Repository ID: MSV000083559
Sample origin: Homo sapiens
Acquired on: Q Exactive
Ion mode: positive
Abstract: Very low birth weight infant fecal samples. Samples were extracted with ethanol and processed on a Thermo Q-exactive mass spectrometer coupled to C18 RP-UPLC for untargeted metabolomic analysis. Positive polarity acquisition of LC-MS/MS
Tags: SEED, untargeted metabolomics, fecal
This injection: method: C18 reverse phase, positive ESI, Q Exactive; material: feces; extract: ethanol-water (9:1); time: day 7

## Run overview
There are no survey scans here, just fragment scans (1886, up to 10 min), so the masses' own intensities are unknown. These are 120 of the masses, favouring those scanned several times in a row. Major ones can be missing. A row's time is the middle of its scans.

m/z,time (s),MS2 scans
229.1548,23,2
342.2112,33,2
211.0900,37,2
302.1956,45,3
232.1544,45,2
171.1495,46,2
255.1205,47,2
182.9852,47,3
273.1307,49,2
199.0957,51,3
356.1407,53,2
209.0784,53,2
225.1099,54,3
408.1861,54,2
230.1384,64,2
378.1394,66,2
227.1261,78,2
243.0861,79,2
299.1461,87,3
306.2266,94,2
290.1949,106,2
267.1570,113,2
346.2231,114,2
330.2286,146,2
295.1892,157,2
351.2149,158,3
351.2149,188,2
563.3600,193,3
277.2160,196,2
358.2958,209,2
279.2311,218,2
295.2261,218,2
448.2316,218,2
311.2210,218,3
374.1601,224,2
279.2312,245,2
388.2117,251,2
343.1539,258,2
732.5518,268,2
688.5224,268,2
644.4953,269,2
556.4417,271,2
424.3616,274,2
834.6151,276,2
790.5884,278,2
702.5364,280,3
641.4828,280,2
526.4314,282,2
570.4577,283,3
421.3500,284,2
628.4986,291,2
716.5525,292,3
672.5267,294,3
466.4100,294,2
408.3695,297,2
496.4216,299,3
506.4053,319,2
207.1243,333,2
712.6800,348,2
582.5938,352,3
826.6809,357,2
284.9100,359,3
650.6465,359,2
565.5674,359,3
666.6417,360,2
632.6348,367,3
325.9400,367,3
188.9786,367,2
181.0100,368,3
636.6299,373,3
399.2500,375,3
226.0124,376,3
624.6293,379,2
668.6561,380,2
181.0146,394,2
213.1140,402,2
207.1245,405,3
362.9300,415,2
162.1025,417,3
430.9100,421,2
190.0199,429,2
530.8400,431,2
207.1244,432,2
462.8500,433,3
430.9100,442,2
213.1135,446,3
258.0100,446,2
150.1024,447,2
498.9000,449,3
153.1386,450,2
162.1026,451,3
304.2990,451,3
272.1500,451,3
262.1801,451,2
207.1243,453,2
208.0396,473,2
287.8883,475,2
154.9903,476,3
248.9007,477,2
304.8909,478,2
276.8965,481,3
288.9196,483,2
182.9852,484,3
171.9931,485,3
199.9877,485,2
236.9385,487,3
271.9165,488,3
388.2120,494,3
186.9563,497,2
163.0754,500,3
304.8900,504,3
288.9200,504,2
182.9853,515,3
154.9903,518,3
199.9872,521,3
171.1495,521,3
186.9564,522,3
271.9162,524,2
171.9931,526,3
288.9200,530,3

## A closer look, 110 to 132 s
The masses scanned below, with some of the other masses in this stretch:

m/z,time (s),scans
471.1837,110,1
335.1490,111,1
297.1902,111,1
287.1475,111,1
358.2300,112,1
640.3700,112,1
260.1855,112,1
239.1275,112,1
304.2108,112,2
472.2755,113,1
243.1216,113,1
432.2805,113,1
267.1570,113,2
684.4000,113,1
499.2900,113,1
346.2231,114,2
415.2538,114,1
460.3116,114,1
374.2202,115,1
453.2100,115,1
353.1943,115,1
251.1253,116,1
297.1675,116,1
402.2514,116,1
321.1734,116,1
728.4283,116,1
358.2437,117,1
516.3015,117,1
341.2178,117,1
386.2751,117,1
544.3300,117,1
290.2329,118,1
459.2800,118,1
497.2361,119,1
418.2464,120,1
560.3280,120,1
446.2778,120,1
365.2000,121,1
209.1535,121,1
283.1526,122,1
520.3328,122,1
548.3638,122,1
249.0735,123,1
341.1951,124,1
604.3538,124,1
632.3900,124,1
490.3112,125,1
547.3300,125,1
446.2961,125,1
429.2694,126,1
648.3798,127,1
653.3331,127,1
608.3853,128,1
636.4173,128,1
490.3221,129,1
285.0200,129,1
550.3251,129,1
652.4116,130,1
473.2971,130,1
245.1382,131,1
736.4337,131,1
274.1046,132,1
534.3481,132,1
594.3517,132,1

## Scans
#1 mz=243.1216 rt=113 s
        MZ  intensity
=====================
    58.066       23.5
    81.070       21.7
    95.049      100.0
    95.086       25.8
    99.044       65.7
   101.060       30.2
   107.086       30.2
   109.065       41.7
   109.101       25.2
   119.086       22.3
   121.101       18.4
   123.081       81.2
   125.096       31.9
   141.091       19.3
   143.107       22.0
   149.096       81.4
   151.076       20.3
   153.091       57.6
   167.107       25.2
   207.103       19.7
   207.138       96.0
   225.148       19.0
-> Likely formula C12H18O5 ([M+H]+, ion C12H19O5+). (p = 0.86).
Peak assignments: 81.070 C6H9+; 95.049 C6H7O+; 95.086 C7H11+; 99.044 C5H7O2+; 101.060 C5H9O2+; 107.086 C8H11+; 109.065 C7H9O+; 109.101 C8H13+; 119.086 C9H11+; 121.101 C9H13+; 123.081 C8H11O+; 125.096 C8H13O+; 141.091 C8H13O2+; 143.107 C8H15O2+; 149.096 C10H13O+ (loss of C2H6O4); 151.076 C9H11O2+ (loss of C3H8O3); 153.091 C9H13O2+ (loss of C3H6O3); 167.107 C10H15O2+ (loss of C2H4O3); 207.103 C12H15O3+ (loss of 2 H2O)

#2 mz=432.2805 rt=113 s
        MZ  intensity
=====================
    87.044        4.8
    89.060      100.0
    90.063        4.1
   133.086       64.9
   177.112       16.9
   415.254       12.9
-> Likely Nonaethylene glycol, OCCOCCOCCOCCOCCOCCOCCOCCOCCO (C18H38O10, [M+NH4]+). (p = 0.88).
Candidates for C18H38O10 [M+NH4]+, with the chance of each: Nonaethylene glycol, OCCOCCOCCOCCOCCOCCOCCOCCOCCO: 88%; other: 12%
Peak assignments: 87.044 C4H7O2+; 89.060 C4H9O2+ (piece *CCOCCO); 133.086 C6H13O3+ (piece *CCOCCOCCO); 177.112 C8H17O4+ (piece *CCOCCOCCOCCO); 415.254 C18H39O10+ (loss of NH3)

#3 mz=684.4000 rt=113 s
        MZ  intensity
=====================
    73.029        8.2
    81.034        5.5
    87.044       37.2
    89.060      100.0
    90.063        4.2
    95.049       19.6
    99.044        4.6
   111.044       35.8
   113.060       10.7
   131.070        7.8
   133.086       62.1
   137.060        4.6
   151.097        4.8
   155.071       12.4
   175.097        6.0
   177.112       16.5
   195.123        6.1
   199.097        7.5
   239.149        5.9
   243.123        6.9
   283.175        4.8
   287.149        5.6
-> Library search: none. No confident formula. Small ions: 89.060 C4H9O2+, 87.044 C4H7O2+, 73.029 C3H5O2+. Commonly read as 89.060 (polyethylene glycol unit), though other structures fit.

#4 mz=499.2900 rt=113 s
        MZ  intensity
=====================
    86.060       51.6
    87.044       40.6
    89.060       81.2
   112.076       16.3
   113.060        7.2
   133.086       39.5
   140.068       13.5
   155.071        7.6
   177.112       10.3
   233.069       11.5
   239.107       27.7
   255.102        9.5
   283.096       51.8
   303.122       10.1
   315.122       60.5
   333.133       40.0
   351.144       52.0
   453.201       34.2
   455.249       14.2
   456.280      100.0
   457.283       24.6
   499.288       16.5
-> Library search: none. No confident formula. Small ions: 89.060 C4H9O2+, 87.044 C4H7O2+, 86.060 C4H8NO+. Commonly read as 89.060 (polyethylene glycol unit), though other structures fit.

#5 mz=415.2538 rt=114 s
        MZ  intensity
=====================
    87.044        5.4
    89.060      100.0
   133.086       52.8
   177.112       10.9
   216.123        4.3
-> Appears at about the same time as scan 2, and the two masses fit one molecule, C18H38O10, as [M+NH4]+ there and [M+H]+ here. Formula C18H38O10, ion [M+H]+. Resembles Nonaethylene glycol (C(COCCOCCOCCOCCOCCOCCOCCO)OCCO) but not peak for peak; possibly an isomer.
Peak assignments: 87.044 C4H7O2+; 89.060 C4H9O2+; 133.086 C6H13O3+; 177.112 C8H17O4+

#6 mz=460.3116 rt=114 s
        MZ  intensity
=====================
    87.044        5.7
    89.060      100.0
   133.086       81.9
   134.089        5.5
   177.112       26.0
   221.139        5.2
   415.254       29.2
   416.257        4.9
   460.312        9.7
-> Tentatively PEG-10EO, CCOCCOCCOCCOCCOCCOCCOCCOCCOCCO (C20H42O10, [M+NH4]+). (p = 0.55).
Candidates for C20H42O10 [M+NH4]+, with the chance of each: PEG-10EO, CCOCCOCCOCCOCCOCCOCCOCCOCCOCCO: 55%; other: 45%
Peak assignments: 87.044 C4H7O2+; 89.060 C4H9O2+; 133.086 C6H13O3+; 177.112 C8H17O4+; 221.139 C10H21O5+; 415.254 C18H39O10+ (loss of C2H7N); 460.312 C20H46NO10+ precursor

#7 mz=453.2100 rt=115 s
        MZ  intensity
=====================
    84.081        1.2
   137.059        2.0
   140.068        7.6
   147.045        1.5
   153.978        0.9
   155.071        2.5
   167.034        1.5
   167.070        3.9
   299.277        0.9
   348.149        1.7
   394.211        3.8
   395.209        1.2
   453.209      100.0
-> Appears at about the same time as scan 2, and the two masses fit one molecule, C18H38O10, as [M+NH4]+ there and [M+K]+ here. Without that clue: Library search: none. No confident formula. Small ions: 155.071 C8H11O3+, 84.081 C5H10N+. Commonly read as 84.081 (lysine or pipecolate immonium), though other structures fit.

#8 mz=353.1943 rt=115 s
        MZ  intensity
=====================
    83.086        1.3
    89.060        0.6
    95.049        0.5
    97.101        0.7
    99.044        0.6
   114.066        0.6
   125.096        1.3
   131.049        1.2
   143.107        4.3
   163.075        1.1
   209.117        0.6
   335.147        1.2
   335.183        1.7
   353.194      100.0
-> Ion formula probably C17H30NaO6+. This scan alone may not settle the call. (p = 0.80).
Peak assignments: 83.086 C6H11+; 89.060 C4H9O2+; 95.049 C6H7O+; 97.101 C7H13+; 99.044 C5H7O2+; 125.096 C8H13O+; 131.049 C9H7O+; 143.107 C8H15O2+; 163.075 C10H11O2+; 209.117 C12H17O3+; 335.183 C17H28NaO5+ (loss of H2O); 353.194 C17H30NaO6+ precursor

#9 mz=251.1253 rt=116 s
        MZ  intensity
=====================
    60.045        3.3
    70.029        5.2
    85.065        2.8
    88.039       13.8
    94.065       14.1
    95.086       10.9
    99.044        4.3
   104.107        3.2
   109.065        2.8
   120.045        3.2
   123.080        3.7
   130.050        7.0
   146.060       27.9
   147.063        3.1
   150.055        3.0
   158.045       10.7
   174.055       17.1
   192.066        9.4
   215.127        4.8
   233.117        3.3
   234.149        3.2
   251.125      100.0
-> Ion formula C12H20NaO4+; adduct and structure open. This scan alone may not settle the call.

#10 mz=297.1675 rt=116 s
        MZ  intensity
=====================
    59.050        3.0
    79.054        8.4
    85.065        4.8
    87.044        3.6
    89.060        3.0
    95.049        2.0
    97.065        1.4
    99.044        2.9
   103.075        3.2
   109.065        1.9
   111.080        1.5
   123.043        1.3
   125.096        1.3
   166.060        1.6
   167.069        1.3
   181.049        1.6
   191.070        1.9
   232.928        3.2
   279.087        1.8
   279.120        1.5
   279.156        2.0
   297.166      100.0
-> Ion formula probably C14H26NaO5+. (p = 0.59).
Peak assignments: 59.050 C3H7O+; 79.054 C6H7+; 85.065 C5H9O+; 87.044 C4H7O2+; 89.060 C4H9O2+; 95.049 C6H7O+; 97.065 C6H9O+; 99.044 C5H7O2+; 103.075 C5H11O2+; 109.065 C7H9O+; 111.080 C7H11O+; 123.043 C5H8NaO2+; 125.096 C8H13O+; 167.069 C7H12NaO3+; 279.156 C14H24NaO4+ (loss of H2O); 297.166 C14H26NaO5+ precursor

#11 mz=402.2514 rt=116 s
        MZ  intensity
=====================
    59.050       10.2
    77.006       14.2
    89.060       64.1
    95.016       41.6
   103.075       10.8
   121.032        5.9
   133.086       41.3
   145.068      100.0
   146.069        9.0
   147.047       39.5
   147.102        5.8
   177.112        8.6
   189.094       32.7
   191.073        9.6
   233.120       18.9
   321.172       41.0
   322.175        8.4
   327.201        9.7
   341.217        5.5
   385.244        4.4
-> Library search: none. No confident formula. Small ions: 89.060 C4H9O2+, 59.050 C3H7O+. Commonly read as 89.060 (polyethylene glycol unit), though other structures fit.

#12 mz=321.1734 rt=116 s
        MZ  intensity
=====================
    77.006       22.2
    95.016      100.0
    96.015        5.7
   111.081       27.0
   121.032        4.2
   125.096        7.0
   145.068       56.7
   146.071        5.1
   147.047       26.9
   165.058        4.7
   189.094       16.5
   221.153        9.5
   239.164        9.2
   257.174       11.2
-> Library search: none. Ranked ion formulas (unconfirmed): C15H29O5S+ 0.58. Top candidate: [M+H]+ of C15H28O5S. Assuming C15H29O5S+: assigned product ions: 257.174 C14H25O4+, 239.164 C14H23O3+, 221.153 C14H21O2+, 189.094 C9H17O2S+, 165.058 C6H13O3S+, 147.047 C6H11O2S+, 145.068 C7H13OS+, 125.096 C8H13O+, 121.032 C4H9O2S+, 111.081 C7H11O+, 95.016 C2H7O2S+, 77.006 C2H5OS+.

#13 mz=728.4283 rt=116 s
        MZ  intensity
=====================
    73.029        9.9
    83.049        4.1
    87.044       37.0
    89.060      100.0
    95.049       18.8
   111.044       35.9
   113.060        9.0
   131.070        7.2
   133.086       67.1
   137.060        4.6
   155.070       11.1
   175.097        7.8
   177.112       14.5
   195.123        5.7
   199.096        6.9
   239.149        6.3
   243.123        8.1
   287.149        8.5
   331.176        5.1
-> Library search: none. No confident formula. Small ions: 89.060 C4H9O2+, 87.044 C4H7O2+, 73.029 C3H5O2+. Commonly read as 89.060 (polyethylene glycol unit), though other structures fit.

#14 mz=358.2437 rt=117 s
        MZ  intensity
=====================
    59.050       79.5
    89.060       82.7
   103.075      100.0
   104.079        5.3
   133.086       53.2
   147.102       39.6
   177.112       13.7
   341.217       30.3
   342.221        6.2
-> Likely COCCOCCOCCOCCOCCOCCOCCO (C15H32O8, [M+NH4]+). (p = 0.75).
Candidates for C15H32O8 [M+NH4]+, with the chance of each: COCCOCCOCCOCCOCCOCCOCCO: 75%; other: 25%
Peak assignments: 59.050 C3H7O+; 89.060 C4H9O2+; 103.075 C5H11O2+ (piece *CCOCCOC); 133.086 C6H13O3+; 147.102 C7H15O3+ (piece *CCOCCOCCOC); 177.112 C8H17O4+; 341.217 C15H33O8+ (loss of NH3)

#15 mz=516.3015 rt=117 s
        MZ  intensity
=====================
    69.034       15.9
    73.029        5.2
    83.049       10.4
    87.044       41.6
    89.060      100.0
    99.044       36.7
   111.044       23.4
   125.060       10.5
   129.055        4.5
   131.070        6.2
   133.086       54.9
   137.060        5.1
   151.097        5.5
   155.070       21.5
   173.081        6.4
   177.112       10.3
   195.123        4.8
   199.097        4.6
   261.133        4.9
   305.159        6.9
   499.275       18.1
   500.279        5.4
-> Ion formula probably C22H46NO12+. (p = 0.69).
Candidates for C22H42O12 [M+NH4]+, with the chance of each: OCCOCCOCCOCCOC1COC2C(OCCOCCOCCOCCO)COC12: 28%; O=C(CCCCC(=O)OCCOCCOCCOCCO)OCCOCCOCCOCCO: 6%; OCCOCCOCCOCCOCCOC1COC2C(OCCOCCOCCO)COC12 (in silico): 3%; other: 63%
Peak assignments: 69.034 C4H5O+; 73.029 C3H5O2+; 83.049 C5H7O+; 87.044 C4H7O2+; 89.060 C4H9O2+; 99.044 C5H7O2+; 111.044 C6H7O2+; 125.060 C7H9O2+; 129.055 C6H9O3+; 131.070 C6H11O3+; 133.086 C6H13O3+; 137.060 C8H9O2+; 151.097 C6H15O4+; 155.070 C8H11O3+; 173.081 C8H13O4+; 177.112 C8H17O4+; 195.123 C8H19O5+; 199.097 C10H15O4+; 261.133 C12H21O6+; 499.275 C22H43O12+ (loss of NH3)

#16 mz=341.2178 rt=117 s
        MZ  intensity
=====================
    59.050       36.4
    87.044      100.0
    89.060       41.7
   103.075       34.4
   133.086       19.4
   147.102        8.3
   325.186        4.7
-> Appears at about the same time as scan 14, and the two masses fit one molecule, C15H32O8, as [M+NH4]+ there and [M+H]+ here. Tentatively COCCOCCOCCOCCOCCOCCOCCO (C15H32O8, [M+H]+). (p = 0.63).
Candidates for C15H32O8 [M+H]+, with the chance of each: COCCOCCOCCOCCOCCOCCOCCO: 63%; other: 37%
Peak assignments: 59.050 C3H7O+; 87.044 C4H7O2+; 89.060 C4H9O2+; 103.075 C5H11O2+; 133.086 C6H13O3+; 147.102 C7H15O3+; 325.186 C14H29O8+ (loss of CH4)

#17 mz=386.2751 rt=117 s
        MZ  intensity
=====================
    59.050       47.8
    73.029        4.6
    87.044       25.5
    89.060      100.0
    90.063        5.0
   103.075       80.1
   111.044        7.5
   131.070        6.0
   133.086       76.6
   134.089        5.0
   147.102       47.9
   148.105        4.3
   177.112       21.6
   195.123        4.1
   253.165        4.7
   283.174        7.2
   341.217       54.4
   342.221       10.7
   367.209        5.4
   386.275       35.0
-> Ion formula probably C17H40NO8+. (p = 0.59).
Peak assignments: 59.050 C3H7O+; 73.029 C3H5O2+; 87.044 C4H7O2+; 89.060 C4H9O2+; 103.075 C5H11O2+; 111.044 C6H7O2+; 131.070 C6H11O3+; 133.086 C6H13O3+; 147.102 C7H15O3+; 177.112 C8H17O4+; 195.123 C8H19O5+; 253.165 C11H25O6+; 283.174 C12H27O7+; 341.217 C15H33O8+ (loss of C2H7N); 386.275 C17H40NO8+ precursor

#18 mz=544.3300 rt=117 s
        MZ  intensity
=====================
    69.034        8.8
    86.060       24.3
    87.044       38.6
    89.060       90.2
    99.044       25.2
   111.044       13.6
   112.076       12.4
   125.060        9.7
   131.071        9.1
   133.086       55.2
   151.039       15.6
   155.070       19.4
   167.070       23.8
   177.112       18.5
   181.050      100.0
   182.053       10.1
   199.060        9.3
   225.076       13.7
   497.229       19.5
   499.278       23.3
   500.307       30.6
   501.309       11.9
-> Ion formula probably C24H50NO12+. (p = 0.63).
Peak assignments: 69.034 C4H5O+; 87.044 C4H7O2+; 89.060 C4H9O2+; 99.044 C5H7O2+; 111.044 C6H7O2+; 125.060 C7H9O2+; 131.071 C6H11O3+; 133.086 C6H13O3+; 151.039 C8H7O3+; 155.070 C8H11O3+; 167.070 C9H11O3+; 177.112 C8H17O4+; 181.050 C9H9O4+; 199.060 C9H11O5+; 225.076 C11H13O5+; 499.278 C22H43O12+ (loss of C2H7N); 500.307 C22H46NO11+ (loss of C2H4O)

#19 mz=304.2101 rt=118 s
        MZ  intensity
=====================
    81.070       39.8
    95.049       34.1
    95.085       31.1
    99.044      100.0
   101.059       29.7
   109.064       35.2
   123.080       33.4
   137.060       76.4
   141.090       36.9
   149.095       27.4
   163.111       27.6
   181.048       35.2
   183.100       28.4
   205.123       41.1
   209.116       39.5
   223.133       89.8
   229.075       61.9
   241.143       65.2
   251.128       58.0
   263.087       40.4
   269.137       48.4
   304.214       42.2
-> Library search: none. Ranked ion formulas (unconfirmed): C15H30NO5+ 0.25. Small ions: 95.085 C7H11+, 81.070 C6H9+.

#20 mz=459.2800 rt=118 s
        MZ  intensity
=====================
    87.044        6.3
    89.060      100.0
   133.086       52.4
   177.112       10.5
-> Likely decaethylene glycol, OCCOCCOCCOCCOCCOCCOCCOCCOCCOCCO (C20H42O11, [M+H]+). (p = 0.78).
Candidates for C20H42O11 [M+H]+, with the chance of each: decaethylene glycol, OCCOCCOCCOCCOCCOCCOCCOCCOCCOCCO: 78%; other: 22%
Peak assignments: 87.044 C4H7O2+; 89.060 C4H9O2+ (piece *CCOCCO); 133.086 C6H13O3+ (piece *CCOCCOCCO); 177.112 C8H17O4+ (piece *CCOCCOCCOCCO)

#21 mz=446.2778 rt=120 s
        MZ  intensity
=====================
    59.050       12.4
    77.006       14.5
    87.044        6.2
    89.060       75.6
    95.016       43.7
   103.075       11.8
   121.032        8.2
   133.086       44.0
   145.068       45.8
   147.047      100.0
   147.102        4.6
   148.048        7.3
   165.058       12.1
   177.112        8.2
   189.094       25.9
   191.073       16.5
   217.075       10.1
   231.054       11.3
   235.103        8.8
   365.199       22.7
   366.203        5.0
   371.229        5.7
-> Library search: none. No confident formula. Small ions: 89.060 C4H9O2+, 87.044 C4H7O2+, 59.050 C3H7O+. Commonly read as 89.060 (polyethylene glycol unit), though other structures fit.

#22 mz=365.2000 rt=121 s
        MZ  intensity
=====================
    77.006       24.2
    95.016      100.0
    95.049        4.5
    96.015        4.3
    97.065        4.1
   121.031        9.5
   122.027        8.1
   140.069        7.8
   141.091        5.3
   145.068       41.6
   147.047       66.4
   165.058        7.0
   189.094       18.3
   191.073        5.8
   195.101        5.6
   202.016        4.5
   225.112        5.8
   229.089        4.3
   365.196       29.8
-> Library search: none. Ranked ion formulas (unconfirmed): C18H29N4O2S+ 0.09.

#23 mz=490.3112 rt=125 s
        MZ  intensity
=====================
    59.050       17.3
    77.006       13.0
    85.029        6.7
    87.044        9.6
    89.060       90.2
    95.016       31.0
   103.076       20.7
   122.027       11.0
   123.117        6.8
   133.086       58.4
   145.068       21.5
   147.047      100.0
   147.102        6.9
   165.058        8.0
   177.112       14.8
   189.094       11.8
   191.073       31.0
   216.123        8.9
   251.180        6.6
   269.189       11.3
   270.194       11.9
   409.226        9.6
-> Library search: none. No confident formula. Small ions: 123.117 C9H15+, 89.060 C4H9O2+, 87.044 C4H7O2+, 85.029 C4H5O2+, 59.050 C3H7O+. Commonly read as 89.060 (polyethylene glycol unit), though other structures fit.

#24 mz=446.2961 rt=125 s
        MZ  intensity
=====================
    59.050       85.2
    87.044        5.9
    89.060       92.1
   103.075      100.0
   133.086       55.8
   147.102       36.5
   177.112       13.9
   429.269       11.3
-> Likely nonaethylene glycol monomethyl ether, COCCOCCOCCOCCOCCOCCOCCOCCOCCO (C19H40O10, [M+NH4]+). (p = 0.74).
Candidates for C19H40O10 [M+NH4]+, with the chance of each: nonaethylene glycol monomethyl ether, COCCOCCOCCOCCOCCOCCOCCOCCOCCO: 74%; other: 26%
Peak assignments: 59.050 C3H7O+; 87.044 C4H7O2+; 89.060 C4H9O2+; 103.075 C5H11O2+ (piece *CCOCCOC); 133.086 C6H13O3+; 147.102 C7H15O3+ (piece *CCOCCOCCOC); 177.112 C8H17O4+; 429.269 C19H41O10+ (loss of NH3)

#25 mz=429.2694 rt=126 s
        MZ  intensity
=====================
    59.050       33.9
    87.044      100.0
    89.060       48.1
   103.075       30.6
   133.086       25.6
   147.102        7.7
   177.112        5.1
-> Appears at about the same time as scan 24, and the two masses fit one molecule, C19H40O10, as [M+NH4]+ there and [M+H]+ here. Tentatively nonaethylene glycol monomethyl ether, COCCOCCOCCOCCOCCOCCOCCOCCOCCO (C19H40O10, [M+H]+). (p = 0.53).
Candidates for C19H40O10 [M+H]+, with the chance of each: nonaethylene glycol monomethyl ether, COCCOCCOCCOCCOCCOCCOCCOCCOCCO: 53%; other: 47%
Peak assignments: 59.050 C3H7O+; 87.044 C4H7O2+; 89.060 C4H9O2+; 103.075 C5H11O2+; 133.086 C6H13O3+; 147.102 C7H15O3+; 177.112 C8H17O4+

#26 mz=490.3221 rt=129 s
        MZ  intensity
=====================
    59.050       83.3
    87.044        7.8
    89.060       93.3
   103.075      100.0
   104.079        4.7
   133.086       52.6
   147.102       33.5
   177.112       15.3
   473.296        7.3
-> Likely COCCOCCOCCOCCOCCOCCOCCOCCOCCOCCO (C21H44O11, [M+NH4]+). (p = 0.73). Class: Organooxygen compounds.
Candidates for C21H44O11 [M+NH4]+, with the chance of each: COCCOCCOCCOCCOCCOCCOCCOCCOCCOCCO: 73%; other: 27%
Peak assignments: 59.050 C3H7O+; 87.044 C4H7O2+; 89.060 C4H9O2+; 103.075 C5H11O2+ (piece *CCOCCOC); 133.086 C6H13O3+; 147.102 C7H15O3+ (piece *CCOCCOCCOC); 177.112 C8H17O4+; 473.296 C21H45O11+ (loss of NH3)

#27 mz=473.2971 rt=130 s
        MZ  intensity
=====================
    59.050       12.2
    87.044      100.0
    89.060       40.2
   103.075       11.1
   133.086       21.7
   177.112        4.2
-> Appears at about the same time as scan 26, and together they fit one molecule, C21H44O11, as [M+NH4]+ there and [M+H]+ here. Tentatively COCCOCCOCCOCCOCCOCCOCCOCCOCCOCCO (C21H44O11, [M+H]+). (p = 0.64).
Candidates for C21H44O11 [M+H]+, with the chance of each: COCCOCCOCCOCCOCCOCCOCCOCCOCCOCCO: 64%; other: 36%
Peak assignments: 59.050 C3H7O+; 87.044 C4H7O2+; 89.060 C4H9O2+; 103.075 C5H11O2+; 133.086 C6H13O3+; 177.112 C8H17O4+

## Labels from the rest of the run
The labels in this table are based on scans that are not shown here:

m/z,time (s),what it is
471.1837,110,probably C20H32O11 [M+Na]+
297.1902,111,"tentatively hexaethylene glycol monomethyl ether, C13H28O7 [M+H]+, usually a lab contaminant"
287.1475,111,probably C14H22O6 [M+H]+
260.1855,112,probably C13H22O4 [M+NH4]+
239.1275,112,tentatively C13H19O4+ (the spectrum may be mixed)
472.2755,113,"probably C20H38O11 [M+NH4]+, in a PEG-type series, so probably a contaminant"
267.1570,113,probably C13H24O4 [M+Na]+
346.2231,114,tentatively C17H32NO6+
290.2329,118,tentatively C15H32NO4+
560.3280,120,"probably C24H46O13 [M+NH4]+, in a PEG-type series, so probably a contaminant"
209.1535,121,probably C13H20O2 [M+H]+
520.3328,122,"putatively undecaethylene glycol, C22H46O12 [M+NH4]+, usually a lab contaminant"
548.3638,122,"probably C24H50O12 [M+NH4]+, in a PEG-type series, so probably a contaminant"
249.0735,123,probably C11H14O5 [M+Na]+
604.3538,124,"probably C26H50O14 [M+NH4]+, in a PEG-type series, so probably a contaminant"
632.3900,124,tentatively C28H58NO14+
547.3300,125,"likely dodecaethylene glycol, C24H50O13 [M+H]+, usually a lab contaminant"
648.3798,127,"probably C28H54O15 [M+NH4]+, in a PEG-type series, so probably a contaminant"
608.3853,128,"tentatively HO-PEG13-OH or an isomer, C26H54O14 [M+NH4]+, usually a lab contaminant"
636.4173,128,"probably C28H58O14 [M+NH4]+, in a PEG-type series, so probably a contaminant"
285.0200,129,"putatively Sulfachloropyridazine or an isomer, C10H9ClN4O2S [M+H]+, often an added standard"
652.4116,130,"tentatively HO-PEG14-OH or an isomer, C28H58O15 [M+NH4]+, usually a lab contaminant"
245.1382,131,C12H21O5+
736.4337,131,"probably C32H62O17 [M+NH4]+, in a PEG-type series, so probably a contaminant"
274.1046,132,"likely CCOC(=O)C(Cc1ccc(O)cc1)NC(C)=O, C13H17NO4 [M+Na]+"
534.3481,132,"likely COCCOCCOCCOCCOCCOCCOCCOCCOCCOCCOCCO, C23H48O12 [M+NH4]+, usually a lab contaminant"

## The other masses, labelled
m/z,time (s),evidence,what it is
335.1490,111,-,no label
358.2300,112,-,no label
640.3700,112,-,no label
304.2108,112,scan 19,no label
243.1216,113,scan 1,probably C12H18O5 [M+H]+
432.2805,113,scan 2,"likely Nonaethylene glycol, C18H38O10 [M+NH4]+, usually a lab contaminant"
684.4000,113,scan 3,no label
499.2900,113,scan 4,no label
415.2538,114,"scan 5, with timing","probably [M+H]+ of the molecule that gives 432.2805 (likely Nonaethylene glycol), usually a lab contaminant"
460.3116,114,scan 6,"tentatively PEG-10EO, C20H42O10 [M+NH4]+, usually a lab contaminant"
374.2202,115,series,"probably a PEG-type polymer or detergent, one of a series 44.026 Da apart in neutral mass"
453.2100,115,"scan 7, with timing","probably [M+K]+ of the molecule that gives 432.2805 (likely Nonaethylene glycol), usually a lab contaminant"
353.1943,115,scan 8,tentatively C17H30NaO6+
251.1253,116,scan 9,probably C12H20NaO4+
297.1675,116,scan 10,tentatively C14H26NaO5+
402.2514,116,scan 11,no label
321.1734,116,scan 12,no label
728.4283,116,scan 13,no label
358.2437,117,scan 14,"likely COCCOCCOCCOCCOCCOCCOCCO, C15H32O8 [M+NH4]+, usually a lab contaminant"
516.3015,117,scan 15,"tentatively C22H46NO12+, in a PEG-type series, so probably a contaminant"
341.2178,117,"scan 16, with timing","probably [M+H]+ of the molecule that gives 358.2437 (likely COCCOCCOCCOCCOCCOCCOCCO), usually a lab contaminant"
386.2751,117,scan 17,tentatively C17H40NO8+
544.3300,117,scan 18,tentatively C24H50NO12+
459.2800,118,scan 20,"likely decaethylene glycol, C20H42O11 [M+H]+, usually a lab contaminant"
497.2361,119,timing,"probably [M+K]+ of the molecule that gives 459.2800 (likely decaethylene glycol), usually a lab contaminant"
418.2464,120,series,"probably a PEG-type polymer or detergent, one of a series 44.026 Da apart in neutral mass"
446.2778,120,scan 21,no label
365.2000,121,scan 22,no label
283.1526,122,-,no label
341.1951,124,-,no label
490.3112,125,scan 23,no label
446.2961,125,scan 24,"likely nonaethylene glycol monomethyl ether, C19H40O10 [M+NH4]+, usually a lab contaminant"
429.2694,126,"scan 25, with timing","probably [M+H]+ of the molecule that gives 446.2961 (likely nonaethylene glycol monomethyl ether), usually a lab contaminant"
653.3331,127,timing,"probably [M+Na]+ of the molecule that gives 648.3798 (C28H54O15), in a PEG-type series, so probably a contaminant"
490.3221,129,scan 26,"likely COCCOCCOCCOCCOCCOCCOCCOCCOCCOCCO, C21H44O11 [M+NH4]+, usually a lab contaminant"
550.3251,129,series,"probably a PEG-type polymer or detergent, one of a series 44.026 Da apart in neutral mass"
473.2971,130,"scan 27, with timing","probably [M+H]+ of the molecule that gives 490.3221 (likely COCCOCCOCCOCCOCCOCCOCCOCCOCCOCCO), usually a lab contaminant"
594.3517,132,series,"probably a PEG-type polymer or detergent, one of a series 44.026 Da apart in neutral mass"

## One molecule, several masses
- At 113 s, 3 masses probably come from one molecule, likely Nonaethylene glycol (C18H38O10), usually a lab contaminant: 432.2805 [M+NH4]+, 415.2538 [M+H]+ and 453.2100 [M+K]+.
- At 117 s, 2 masses probably come from one molecule, likely COCCOCCOCCOCCOCCOCCOCCO (C15H32O8), usually a lab contaminant: 358.2437 [M+NH4]+ and 341.2178 [M+H]+.
- At 118 s, 2 masses probably come from one molecule, likely decaethylene glycol (C20H42O11), usually a lab contaminant: 459.2800 [M+H]+ and 497.2361 [M+K]+.
- At 125 s, 2 masses probably come from one molecule, likely nonaethylene glycol monomethyl ether (C19H40O10), usually a lab contaminant: 446.2961 [M+NH4]+ and 429.2694 [M+H]+.
- At 127 s, 2 masses probably come from one molecule, C28H54O15, in a PEG-type series, so probably a contaminant: 648.3798 [M+NH4]+ and 653.3331 [M+Na]+.
- At 129 s, 2 masses probably come from one molecule, likely COCCOCCOCCOCCOCCOCCOCCOCCOCCOCCO (C21H44O11), usually a lab contaminant: 490.3221 [M+NH4]+ and 473.2971 [M+H]+.